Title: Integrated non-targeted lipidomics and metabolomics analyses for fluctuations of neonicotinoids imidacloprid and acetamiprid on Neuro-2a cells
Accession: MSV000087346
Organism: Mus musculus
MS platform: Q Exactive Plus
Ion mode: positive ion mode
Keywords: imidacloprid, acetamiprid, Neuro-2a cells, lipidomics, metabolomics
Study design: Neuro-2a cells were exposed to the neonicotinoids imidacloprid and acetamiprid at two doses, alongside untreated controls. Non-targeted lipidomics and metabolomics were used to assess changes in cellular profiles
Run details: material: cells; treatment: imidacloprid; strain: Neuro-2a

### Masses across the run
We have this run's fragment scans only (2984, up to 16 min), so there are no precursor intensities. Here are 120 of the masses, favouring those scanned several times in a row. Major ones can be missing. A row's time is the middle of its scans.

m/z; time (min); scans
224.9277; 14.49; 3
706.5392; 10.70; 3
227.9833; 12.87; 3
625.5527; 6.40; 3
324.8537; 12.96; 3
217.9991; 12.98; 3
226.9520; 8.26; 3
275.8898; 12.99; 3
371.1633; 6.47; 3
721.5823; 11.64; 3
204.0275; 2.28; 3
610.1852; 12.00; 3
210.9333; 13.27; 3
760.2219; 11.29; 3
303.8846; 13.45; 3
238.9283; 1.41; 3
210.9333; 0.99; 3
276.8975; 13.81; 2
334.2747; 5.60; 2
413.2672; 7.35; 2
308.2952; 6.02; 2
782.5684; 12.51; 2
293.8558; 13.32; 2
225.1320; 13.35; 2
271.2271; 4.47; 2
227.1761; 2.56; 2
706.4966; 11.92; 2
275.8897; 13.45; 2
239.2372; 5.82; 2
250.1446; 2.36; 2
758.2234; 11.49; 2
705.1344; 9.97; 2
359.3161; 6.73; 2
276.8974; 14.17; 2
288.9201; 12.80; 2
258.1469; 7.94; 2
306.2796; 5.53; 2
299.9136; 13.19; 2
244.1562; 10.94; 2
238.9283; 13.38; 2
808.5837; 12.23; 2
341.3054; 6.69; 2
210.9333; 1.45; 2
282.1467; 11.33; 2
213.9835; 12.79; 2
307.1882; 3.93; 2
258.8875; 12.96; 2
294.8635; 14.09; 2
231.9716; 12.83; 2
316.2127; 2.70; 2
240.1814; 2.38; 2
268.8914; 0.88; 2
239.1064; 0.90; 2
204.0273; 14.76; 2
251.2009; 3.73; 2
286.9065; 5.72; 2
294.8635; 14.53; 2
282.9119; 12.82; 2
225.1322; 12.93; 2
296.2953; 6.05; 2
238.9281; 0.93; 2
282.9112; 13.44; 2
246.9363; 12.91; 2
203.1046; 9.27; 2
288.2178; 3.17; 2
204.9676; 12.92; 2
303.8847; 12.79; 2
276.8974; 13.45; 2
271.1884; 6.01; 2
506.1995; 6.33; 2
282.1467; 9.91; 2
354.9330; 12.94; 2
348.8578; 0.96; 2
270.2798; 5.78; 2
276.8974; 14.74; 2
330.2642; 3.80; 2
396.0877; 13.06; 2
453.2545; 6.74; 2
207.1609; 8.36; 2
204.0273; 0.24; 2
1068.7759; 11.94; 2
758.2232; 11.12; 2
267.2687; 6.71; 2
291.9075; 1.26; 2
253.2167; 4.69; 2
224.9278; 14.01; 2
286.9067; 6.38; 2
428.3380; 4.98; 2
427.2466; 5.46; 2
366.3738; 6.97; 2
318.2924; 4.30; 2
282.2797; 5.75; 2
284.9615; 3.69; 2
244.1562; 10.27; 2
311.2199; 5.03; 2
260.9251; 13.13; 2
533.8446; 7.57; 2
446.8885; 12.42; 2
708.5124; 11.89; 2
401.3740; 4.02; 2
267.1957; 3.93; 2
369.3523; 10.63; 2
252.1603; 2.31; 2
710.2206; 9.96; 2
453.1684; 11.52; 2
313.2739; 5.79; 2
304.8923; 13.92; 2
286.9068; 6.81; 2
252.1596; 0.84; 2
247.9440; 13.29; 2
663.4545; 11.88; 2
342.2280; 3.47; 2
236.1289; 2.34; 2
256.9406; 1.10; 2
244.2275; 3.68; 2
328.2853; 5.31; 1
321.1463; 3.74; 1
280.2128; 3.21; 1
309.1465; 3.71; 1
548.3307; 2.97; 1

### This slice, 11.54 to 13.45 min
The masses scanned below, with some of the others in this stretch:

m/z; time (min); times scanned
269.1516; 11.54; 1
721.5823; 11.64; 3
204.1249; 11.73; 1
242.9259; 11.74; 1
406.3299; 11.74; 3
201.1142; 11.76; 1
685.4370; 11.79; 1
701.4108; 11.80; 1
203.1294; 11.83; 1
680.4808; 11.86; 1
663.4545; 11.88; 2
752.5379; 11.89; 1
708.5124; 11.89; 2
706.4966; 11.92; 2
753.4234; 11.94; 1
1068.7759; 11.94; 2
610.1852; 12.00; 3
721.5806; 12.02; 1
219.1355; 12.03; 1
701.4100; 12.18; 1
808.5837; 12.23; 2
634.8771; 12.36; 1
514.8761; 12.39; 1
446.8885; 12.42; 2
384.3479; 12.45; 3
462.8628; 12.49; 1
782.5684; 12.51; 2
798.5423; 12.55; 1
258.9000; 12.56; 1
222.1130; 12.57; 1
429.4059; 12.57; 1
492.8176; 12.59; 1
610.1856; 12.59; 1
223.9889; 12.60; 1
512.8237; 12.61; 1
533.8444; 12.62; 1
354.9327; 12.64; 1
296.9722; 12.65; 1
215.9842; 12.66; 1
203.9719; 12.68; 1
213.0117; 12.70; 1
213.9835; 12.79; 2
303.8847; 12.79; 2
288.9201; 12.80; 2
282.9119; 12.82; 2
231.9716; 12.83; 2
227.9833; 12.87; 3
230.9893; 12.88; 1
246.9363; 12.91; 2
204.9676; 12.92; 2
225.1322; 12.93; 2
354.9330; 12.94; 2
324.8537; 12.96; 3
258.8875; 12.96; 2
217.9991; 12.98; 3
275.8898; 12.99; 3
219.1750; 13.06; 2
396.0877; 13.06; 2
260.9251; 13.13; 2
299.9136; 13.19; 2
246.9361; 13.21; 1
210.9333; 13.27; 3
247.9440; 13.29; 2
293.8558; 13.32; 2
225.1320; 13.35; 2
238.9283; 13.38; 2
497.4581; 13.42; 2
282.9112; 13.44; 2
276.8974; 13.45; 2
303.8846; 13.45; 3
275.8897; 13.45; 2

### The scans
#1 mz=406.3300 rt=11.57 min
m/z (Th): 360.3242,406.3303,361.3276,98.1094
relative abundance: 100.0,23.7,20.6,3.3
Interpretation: Ion formula probably C23H45NNaO3+. (p = 0.52).
Peaks:
  406.3303 = precursor
  360.3242 = C22H43NNaO+ (loss of CH2O2)
Ranked candidates for C23H45NO3 [M+Na]+:
  0.26 Serinolamide A, CCCCCCCCCCCCCC=CCCC(=O)N(C)C(CO)COC
  0.74 something else

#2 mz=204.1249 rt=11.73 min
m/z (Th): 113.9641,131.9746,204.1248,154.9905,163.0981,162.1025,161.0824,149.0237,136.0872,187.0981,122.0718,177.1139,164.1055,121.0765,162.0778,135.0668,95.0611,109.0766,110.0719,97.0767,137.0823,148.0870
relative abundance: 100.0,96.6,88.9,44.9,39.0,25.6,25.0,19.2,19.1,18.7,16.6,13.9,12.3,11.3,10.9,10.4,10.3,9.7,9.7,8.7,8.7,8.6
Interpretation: Ion formula probably C10H14N5+. The call may need more than this one scan.

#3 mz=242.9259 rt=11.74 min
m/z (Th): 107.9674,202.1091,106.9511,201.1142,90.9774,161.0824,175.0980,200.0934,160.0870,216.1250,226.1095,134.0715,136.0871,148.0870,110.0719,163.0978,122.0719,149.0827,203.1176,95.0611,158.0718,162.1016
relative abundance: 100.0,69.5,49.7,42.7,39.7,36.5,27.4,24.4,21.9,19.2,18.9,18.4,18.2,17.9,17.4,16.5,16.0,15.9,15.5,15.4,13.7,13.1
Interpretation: Formula: undetermined. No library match.

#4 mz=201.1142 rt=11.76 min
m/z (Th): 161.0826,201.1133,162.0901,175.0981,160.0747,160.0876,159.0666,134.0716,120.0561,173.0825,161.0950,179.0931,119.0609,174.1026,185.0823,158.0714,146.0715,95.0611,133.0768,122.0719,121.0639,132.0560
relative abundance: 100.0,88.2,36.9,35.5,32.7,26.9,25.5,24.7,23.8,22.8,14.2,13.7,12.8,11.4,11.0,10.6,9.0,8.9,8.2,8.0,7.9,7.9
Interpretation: Ion formula probably C11H13N4+. The call may need more than this one scan. (p = 0.58).
Peaks:
  201.1133 = precursor
  185.0823 = C10H9N4+ (loss of CH4)
  175.0981 = C9H11N4+ (loss of C2H2)
  174.1026 = C10H12N3+ (loss of HCN)
  173.0825 = C9H9N4+ (loss of C2H4)
  162.0901 = C8H10N4+•
  161.0950 = C9H11N3+•
  161.0826 = C8H9N4+ (loss of C3H4)
  160.0876 = C9H10N3+ (loss of C2H3N)
  160.0747 = C8H8N4+•
  159.0666 = C8H7N4+ (loss of C3H6)
  158.0714 = C9H8N3+ (loss of C2H5N)
  146.0715 = C8H8N3+ (loss of C3H5N)
  134.0716 = C7H8N3+ (loss of C4H5N)
  133.0768 = C8H9N2+ (loss of C3H4N2)
  132.0560 = C7H6N3+ (loss of C4H7N)
  122.0719 = C6H8N3+ (loss of C5H5N)
  120.0561 = C6H6N3+ (loss of C5H7N)
  119.0609 = C7H7N2+ (loss of C4H6N2)
  95.0611 = C5H7N2+

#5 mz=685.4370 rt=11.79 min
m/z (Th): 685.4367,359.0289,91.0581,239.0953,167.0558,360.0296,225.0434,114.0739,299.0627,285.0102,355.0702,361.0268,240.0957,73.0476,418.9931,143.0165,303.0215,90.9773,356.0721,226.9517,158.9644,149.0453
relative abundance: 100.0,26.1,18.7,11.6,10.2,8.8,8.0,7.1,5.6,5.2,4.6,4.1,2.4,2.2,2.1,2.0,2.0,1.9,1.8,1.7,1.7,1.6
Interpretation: Reads as siloxane background ion. This scan alone may not settle the call. (p = 0.93)

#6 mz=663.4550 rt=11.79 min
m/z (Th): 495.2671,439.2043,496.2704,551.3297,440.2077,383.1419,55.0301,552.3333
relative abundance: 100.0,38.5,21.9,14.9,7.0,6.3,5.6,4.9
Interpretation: Likely Tris(2,4-di-tert-butylphenyl)phosphate, CC(C)(C)c1ccc(OP(=O)(Oc2ccc(C(C)(C)C)cc2C(C)(C)C)Oc2ccc(C(C)(C)C)cc2C(C)(C)C)c(C(C)(C)C)c1 (C42H63O4P, [M+H]+). (p = 0.82). Likely class: Organic phosphoric acids and derivatives.
Peaks:
  551.3297 = C34H48O4P+
  495.2671 = C30H40O4P+
  439.2043 = C26H32O4P+
  383.1419 = C22H24O4P+
Ranked candidates for C42H63O4P [M+H]+:
  0.82 Tris(2,4-di-tert-butylphenyl)phosphate, CC(C)(C)c1ccc(OP(=O)(Oc2ccc(C(C)(C)C)cc2C(C)(C)C)Oc2ccc(C(C)(C)C)cc2C(C)(C)C)c(C(C)(C)C)c1
  0.18 something else

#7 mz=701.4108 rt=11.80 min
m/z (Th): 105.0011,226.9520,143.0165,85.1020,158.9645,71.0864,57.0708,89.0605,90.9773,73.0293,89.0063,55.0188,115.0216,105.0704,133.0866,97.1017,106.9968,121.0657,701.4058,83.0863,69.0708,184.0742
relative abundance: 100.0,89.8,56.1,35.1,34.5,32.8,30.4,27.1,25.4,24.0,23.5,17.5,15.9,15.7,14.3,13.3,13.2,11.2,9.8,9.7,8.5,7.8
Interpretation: Ion formula probably C42H63KO4P+. This ion alone may not settle the call. Some main peaks are unassigned, so the spectrum may be mixed.

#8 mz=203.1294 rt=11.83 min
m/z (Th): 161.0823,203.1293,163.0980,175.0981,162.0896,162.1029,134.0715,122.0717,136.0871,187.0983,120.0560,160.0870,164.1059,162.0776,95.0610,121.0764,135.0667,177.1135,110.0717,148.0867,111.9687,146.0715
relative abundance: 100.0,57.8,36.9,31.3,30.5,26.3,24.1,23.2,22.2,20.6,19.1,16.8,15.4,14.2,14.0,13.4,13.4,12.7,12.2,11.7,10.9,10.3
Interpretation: Ion formula probably C11H15N4+. The call may need more than this one scan. (p = 0.75).
Peaks:
  203.1293 = precursor
  187.0983 = C10H11N4+ (loss of CH4)
  175.0981 = C9H11N4+ (loss of C2H4)
  164.1059 = C8H12N4+•
  163.0980 = C8H11N4+ (loss of C3H4)
  162.1029 = C9H12N3+ (loss of C2H3N)
  161.0823 = C8H9N4+ (loss of C3H6)
  160.0870 = C9H10N3+ (loss of C2H5N)
  148.0867 = C8H10N3+ (loss of C3H5N)
  146.0715 = C8H8N3+ (loss of C3H7N)
  136.0871 = C7H10N3+ (loss of C4H5N)
  135.0667 = C6H7N4+ (loss of C5H8)
  134.0715 = C7H8N3+ (loss of C4H7N)
  122.0717 = C6H8N3+ (loss of C5H7N)
  121.0764 = C7H9N2+ (loss of C4H6N2)
  120.0560 = C6H6N3+ (loss of C5H9N)
  110.0717 = C5H8N3+ (loss of C6H7N)
  95.0610 = C5H7N2+

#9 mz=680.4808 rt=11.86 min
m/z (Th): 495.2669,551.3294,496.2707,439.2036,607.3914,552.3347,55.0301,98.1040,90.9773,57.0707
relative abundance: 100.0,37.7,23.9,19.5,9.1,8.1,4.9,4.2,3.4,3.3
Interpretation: Comes out with scan 6, and together they fit one molecule, C42H63O4P, as [M+H]+ there and [M+NH4]+ here. [M+NH4]+ of C42H63O4P; a weak lead is Tris(2,4-di-tert-butylphenyl)phosphate, CC(C)(C)c1ccc(OP(=O)(Oc2ccc(C(C)(C)C)cc2C(C)(C)C)Oc2ccc(C(C)(C)C)cc2C(C)(C)C)c(C(C)(C)C)c1 or something close to it. (p = 0.65).
Peaks:
  607.3914 = C38H56O4P+ (loss of C4H11N)
  551.3294 = C34H48O4P+
  495.2669 = C30H40O4P+
  439.2036 = C26H32O4P+
Ranked candidates for C42H63O4P [M+NH4]+:
  0.43 Tris(2,4-di-tert-butylphenyl)phosphate, CC(C)(C)c1ccc(OP(=O)(Oc2ccc(C(C)(C)C)cc2C(C)(C)C)Oc2ccc(C(C)(C)C)cc2C(C)(C)C)c(C(C)(C)C)c1
  0.05 tris(3,5-ditert-butylphenyl) phosphate, CC(C)(C)c1cc(OP(=O)(Oc2cc(C(C)(C)C)cc(C(C)(C)C)c2)Oc2cc(C(C)(C)C)cc(C(C)(C)C)c2)cc(C(C)(C)C)c1
  0.52 something else

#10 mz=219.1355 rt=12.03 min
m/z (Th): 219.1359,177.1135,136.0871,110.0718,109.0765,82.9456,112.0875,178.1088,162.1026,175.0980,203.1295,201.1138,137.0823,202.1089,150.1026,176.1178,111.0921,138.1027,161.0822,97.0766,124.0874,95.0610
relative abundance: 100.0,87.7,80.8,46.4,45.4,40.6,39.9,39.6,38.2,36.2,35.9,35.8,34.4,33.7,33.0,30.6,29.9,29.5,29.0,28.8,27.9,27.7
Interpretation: Ion formula probably C10H15N6+. This ion alone may not settle the call. (p = 0.81).
Peaks:
  219.1359 = precursor
  202.1089 = C10H12N5+ (loss of NH3)
  178.1088 = C8H12N5+ (loss of C2H3N)
  175.0980 = C9H11N4+ (loss of CH4N2)
  162.1026 = C9H12N3+ (loss of CH3N3)
  161.0822 = C8H9N4+ (loss of C2H6N2)
  150.1026 = C8H12N3+ (loss of C2H3N3)
  138.1027 = C7H12N3+ (loss of C3H3N3)
  137.0823 = C6H9N4+ (loss of C4H6N2)
  136.0871 = C7H10N3+ (loss of C3H5N3)
  124.0874 = C6H10N3+ (loss of C4H5N3)
  112.0875 = C5H10N3+
  111.0921 = C6H11N2+
  110.0718 = C5H8N3+
  109.0765 = C6H9N2+
  97.0766 = C5H9N2+
  95.0610 = C5H7N2+

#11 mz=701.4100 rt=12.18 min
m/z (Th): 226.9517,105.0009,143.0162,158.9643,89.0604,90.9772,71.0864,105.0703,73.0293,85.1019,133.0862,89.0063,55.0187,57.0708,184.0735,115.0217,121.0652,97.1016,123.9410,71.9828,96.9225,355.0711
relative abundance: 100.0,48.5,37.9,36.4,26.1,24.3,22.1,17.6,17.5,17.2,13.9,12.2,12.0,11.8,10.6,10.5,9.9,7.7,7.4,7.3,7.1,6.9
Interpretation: Small ions: 121.0652 C8H9O+, 105.0703 C8H9+, 97.1016 C7H13+, 89.0604 C4H9O2+, 85.1019 C6H13+, 73.0293 C3H5O2+, 71.0864 C5H11+, 57.0708 C4H9+, 55.0187 C3H3O+. Often a marker: 89.0604 (polyethylene glycol unit); isomers are possible. Formula: undetermined. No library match.

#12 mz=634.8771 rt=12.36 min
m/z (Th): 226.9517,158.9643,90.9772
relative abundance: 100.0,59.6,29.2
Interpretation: Reads as salt cluster ion. (p = 0.80)

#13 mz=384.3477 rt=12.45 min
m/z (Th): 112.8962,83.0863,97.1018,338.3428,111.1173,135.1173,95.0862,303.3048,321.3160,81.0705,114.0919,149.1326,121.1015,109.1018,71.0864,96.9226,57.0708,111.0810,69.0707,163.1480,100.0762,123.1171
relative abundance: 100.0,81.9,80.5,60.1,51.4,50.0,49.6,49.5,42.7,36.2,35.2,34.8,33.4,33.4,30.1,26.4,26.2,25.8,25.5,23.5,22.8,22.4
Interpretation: C23H46NO3+; most likely C23H45NO3 as [M+H]+. No structure assigned. (p = 0.92).
Peaks:
  338.3428 = C22H44NO+ (loss of CH2O2)
  321.3160 = C22H41O+ (loss of CH5NO2)
  303.3048 = C22H39+
  163.1480 = C12H19+
  149.1326 = C11H17+
  135.1173 = C10H15+
  123.1171 = C9H15+
  121.1015 = C9H13+
  114.0919 = C6H12NO+
  111.1173 = C8H15+
  111.0810 = C7H11O+
  109.1018 = C8H13+
  100.0762 = C5H10NO+
  97.1018 = C7H13+
  95.0862 = C7H11+
  83.0863 = C6H11+
  81.0705 = C6H9+
  71.0864 = C5H11+
  69.0707 = C5H9+
  57.0708 = C4H9+
Ranked candidates for C23H45NO3 [M+H]+:
  0.14 23-amino-23-oxotricosanoic acid, NC(=O)CCCCCCCCCCCCCCCCCCCCCC(=O)O
  0.86 something else

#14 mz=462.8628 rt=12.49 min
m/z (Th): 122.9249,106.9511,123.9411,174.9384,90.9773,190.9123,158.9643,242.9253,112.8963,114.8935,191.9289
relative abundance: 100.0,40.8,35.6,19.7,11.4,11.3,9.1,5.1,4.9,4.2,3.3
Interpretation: Reads as inorganic or metal-containing ion. (p = 0.80)

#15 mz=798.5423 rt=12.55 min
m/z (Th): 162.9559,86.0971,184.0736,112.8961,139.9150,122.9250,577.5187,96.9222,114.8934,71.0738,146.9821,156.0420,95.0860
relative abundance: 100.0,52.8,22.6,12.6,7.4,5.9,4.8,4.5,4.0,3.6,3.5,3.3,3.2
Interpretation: A weak lead: PC 34:1, C42H82NO8P, [M+K]+. (p = 0.53).
Peaks:
  162.9559 = C2H5KO4P+
  86.0971 = C5H12N+

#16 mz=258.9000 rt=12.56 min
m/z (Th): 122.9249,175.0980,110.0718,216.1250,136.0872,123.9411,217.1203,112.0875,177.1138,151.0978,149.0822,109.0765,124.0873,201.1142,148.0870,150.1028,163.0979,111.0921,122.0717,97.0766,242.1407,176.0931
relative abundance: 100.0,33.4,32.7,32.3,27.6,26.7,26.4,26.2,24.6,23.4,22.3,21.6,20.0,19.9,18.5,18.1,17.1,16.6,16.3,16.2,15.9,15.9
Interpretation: Formula: undetermined. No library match.

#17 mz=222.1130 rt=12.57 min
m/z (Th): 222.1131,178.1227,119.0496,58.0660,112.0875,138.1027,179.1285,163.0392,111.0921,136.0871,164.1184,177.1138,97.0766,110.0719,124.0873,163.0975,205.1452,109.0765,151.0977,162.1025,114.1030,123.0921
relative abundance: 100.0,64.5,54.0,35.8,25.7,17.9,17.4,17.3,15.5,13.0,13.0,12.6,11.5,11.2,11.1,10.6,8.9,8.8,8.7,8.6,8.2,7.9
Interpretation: C12H16NO3+; most likely C12H15NO3 as [M+H]+. No structure assigned.

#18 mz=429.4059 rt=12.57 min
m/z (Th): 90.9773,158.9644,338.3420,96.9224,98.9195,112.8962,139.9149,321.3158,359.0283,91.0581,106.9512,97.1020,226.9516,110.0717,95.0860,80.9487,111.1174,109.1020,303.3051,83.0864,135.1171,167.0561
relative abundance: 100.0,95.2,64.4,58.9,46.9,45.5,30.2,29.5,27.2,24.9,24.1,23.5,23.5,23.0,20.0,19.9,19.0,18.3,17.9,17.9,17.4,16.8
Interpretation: Small ions: 135.1171 C10H15+, 111.1174 C8H15+, 110.0717 C5H8N3+, 109.1020 C8H13+, 97.1020 C7H13+, 95.0860 C7H11+, 83.0864 C6H11+. Often a marker: 110.0717 (histidine immonium); isomers are possible. Formula: undetermined. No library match.

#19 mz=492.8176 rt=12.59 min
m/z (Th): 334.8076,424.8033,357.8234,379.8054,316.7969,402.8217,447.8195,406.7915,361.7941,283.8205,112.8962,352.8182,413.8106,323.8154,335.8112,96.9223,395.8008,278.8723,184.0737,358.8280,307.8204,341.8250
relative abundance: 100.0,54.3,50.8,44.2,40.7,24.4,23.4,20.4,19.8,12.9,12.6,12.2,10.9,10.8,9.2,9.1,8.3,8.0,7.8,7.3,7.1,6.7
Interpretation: Reads as inorganic or metal-containing ion. (p = 0.80)

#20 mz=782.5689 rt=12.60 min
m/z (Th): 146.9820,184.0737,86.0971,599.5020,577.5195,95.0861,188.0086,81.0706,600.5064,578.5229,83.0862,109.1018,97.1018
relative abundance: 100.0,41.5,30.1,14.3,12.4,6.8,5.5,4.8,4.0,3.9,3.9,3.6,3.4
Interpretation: Comes out with scan 15, and together they fit one molecule, C42H82NO8P, as [M+K]+ there and [M+Na]+ here. Lipid PC 34:1 (C42H82NO8P, [M+Na]+); chains and positions are not fixed. (p = 0.93).
Peaks:
  599.5020 = C37H68NaO4+
  188.0086 = C4H8NNaO4P+
  146.9820 = C2H5NaO4P+
  95.0861 = C7H11+
  86.0971 = C5H12N+
  81.0706 = C6H9+

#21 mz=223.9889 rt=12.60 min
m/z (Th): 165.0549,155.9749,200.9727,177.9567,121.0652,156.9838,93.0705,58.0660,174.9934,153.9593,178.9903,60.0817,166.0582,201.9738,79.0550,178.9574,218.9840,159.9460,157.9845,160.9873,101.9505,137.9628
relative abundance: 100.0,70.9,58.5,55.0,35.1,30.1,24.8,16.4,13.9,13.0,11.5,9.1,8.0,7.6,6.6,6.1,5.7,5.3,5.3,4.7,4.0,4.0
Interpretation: Reads as inorganic or metal-containing ion. This scan alone may not settle the call. (p = 0.78)

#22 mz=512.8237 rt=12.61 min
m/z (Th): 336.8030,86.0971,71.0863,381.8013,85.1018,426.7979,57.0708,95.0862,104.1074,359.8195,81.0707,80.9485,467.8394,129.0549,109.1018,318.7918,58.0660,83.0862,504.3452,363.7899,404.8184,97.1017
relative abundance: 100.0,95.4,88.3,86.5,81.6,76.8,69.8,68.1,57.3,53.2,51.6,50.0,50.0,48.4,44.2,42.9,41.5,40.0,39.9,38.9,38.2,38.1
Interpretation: Small ions: 109.1018 C8H13+, 104.1074 C5H14NO+, 97.1017 C7H13+, 95.0862 C7H11+, 86.0971 C5H12N+, 85.1018 C6H13+, 83.0862 C6H11+, 81.0707 C6H9+, 71.0863 C5H11+, 58.0660 C3H8N+, 57.0708 C4H9+. Often a marker: 104.1074 (choline); isomers are possible. Formula: undetermined. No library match.

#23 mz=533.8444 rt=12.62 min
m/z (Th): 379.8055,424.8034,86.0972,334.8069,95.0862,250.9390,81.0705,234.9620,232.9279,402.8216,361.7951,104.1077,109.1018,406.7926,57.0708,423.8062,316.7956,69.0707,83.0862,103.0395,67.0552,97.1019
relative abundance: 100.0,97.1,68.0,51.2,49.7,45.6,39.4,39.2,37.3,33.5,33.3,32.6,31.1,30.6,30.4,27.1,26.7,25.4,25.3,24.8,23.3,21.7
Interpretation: Reads as inorganic or metal-containing ion. This scan alone may not settle the call. (p = 0.78)

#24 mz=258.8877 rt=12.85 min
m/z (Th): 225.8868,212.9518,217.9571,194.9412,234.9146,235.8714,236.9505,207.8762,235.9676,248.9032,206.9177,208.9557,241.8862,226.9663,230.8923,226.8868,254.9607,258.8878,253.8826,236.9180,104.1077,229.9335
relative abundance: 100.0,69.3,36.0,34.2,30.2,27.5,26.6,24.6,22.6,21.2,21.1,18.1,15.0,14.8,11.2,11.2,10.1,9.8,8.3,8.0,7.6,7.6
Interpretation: Reads as inorganic or metal-containing ion. (p = 0.80)

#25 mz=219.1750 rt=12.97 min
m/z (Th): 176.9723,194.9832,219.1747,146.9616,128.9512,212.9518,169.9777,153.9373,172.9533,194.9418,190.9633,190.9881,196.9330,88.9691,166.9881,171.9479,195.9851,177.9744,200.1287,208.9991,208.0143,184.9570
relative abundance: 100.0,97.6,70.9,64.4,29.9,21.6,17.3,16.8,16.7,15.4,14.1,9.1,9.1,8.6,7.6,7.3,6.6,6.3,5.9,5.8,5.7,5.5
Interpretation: Ion formula probably C15H23O+. The call may need more than this one scan. Some main peaks are unassigned, so the spectrum may be mixed.

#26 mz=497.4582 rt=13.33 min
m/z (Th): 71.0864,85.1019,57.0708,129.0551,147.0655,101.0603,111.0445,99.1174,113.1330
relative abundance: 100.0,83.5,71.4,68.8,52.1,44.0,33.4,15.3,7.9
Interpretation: Candidate ion formulas, none certain: C31H61O4+ 0.82. If right, neutral C31H60O4, [M+H]+. Under C31H61O4+: peaks explained: 147.0655 C6H11O4+, 129.0551 C6H9O3+, 113.1330 C8H17+, 111.0445 C6H7O2+, 101.0603 C5H9O2+, 99.1174 C7H15+, 85.1019 C6H13+, 71.0864 C5H11+, 57.0708 C4H9+. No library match.

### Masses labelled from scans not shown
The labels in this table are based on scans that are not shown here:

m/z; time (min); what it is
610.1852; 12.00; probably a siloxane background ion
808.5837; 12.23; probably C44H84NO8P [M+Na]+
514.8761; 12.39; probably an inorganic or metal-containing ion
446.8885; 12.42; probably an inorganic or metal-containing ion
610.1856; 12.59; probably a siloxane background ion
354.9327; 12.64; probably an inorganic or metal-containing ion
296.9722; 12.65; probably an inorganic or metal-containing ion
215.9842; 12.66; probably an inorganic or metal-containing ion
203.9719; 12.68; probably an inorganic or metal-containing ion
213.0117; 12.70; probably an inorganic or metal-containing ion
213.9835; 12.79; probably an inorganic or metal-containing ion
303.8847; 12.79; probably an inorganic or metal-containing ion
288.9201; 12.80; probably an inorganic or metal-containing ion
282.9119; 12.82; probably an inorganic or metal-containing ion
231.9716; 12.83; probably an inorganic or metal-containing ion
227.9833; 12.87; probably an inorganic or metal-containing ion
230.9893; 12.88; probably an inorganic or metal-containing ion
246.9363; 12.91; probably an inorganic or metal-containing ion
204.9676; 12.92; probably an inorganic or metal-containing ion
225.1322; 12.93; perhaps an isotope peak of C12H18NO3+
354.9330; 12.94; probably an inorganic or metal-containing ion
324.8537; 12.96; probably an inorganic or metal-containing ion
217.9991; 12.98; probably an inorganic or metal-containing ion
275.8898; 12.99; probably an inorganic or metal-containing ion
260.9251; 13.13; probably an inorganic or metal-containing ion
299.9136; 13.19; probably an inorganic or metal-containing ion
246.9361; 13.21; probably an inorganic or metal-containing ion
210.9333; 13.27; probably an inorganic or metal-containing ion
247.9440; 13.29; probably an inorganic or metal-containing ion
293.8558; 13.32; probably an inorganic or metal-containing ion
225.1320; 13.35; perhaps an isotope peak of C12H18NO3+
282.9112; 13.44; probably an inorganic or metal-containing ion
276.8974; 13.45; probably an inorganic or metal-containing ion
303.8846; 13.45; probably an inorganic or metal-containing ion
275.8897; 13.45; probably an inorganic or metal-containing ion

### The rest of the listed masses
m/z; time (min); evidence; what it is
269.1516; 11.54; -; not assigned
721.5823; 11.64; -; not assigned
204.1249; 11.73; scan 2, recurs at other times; tentatively C10H14N5+ (perhaps background, or a peak's tail)
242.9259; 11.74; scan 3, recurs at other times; not assigned (perhaps background, or a peak's tail)
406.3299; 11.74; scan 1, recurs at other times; tentatively C23H45NNaO3+ (perhaps background, or a peak's tail)
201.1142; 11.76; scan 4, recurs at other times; tentatively C11H13N4+ (perhaps background, or a peak's tail)
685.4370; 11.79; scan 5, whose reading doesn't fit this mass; not assigned
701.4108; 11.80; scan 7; tentatively C42H63KO4P+ (the spectrum may be mixed)
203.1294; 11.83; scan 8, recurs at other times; tentatively C11H15N4+ (perhaps background, or a peak's tail)
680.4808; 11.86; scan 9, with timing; probably [M+NH4]+ of the molecule that gives 663.4545 (likely Tris(2,4-di-tert-butylphenyl)phosphate), usually a lab contaminant
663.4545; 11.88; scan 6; likely Tris(2,4-di-tert-butylphenyl)phosphate, C42H63O4P [M+H]+, usually a lab contaminant
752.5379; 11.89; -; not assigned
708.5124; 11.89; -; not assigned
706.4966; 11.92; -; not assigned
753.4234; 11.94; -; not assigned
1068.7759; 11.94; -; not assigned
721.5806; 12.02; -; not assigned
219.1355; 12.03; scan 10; tentatively C10H15N6+
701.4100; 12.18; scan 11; not assigned
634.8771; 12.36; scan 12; probably a salt cluster ion
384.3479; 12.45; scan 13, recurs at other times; probably C23H45NO3 [M+H]+ (perhaps background, or a peak's tail)
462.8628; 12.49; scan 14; probably an inorganic or metal-containing ion
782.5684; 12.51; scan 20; PC 34:1, C42H82NO8P [M+Na]+
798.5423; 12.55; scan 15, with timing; probably [M+K]+ of the molecule that gives 782.5684 (PC 34:1)
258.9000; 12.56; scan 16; not assigned
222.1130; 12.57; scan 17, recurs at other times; probably C12H15NO3 [M+H]+ (perhaps background, or a peak's tail)
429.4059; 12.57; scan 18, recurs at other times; not assigned (perhaps background, or a peak's tail)
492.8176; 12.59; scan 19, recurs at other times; probably an inorganic or metal-containing ion (perhaps background, or a peak's tail)
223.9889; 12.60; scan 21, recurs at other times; probably an inorganic or metal-containing ion (perhaps background, or a peak's tail)
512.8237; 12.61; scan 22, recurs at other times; not assigned (perhaps background, or a peak's tail)
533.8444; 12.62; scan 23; probably an inorganic or metal-containing ion
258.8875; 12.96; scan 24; probably an inorganic or metal-containing ion
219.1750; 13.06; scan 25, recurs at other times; tentatively C15H23O+ (the spectrum may be mixed) (perhaps background, or a peak's tail)
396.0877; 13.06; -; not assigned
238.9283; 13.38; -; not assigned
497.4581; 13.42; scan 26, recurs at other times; not assigned (perhaps background, or a peak's tail)

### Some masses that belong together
- At 11.88 min, 2 masses probably come from one molecule, likely Tris(2,4-di-tert-butylphenyl)phosphate (C42H63O4P), usually a lab contaminant: 663.4545 [M+H]+ and 680.4808 [M+NH4]+.
- At 12.51 min, 2 masses probably come from one molecule, PC 34:1 (C42H82NO8P): 782.5684 [M+Na]+ and 798.5423 [M+K]+.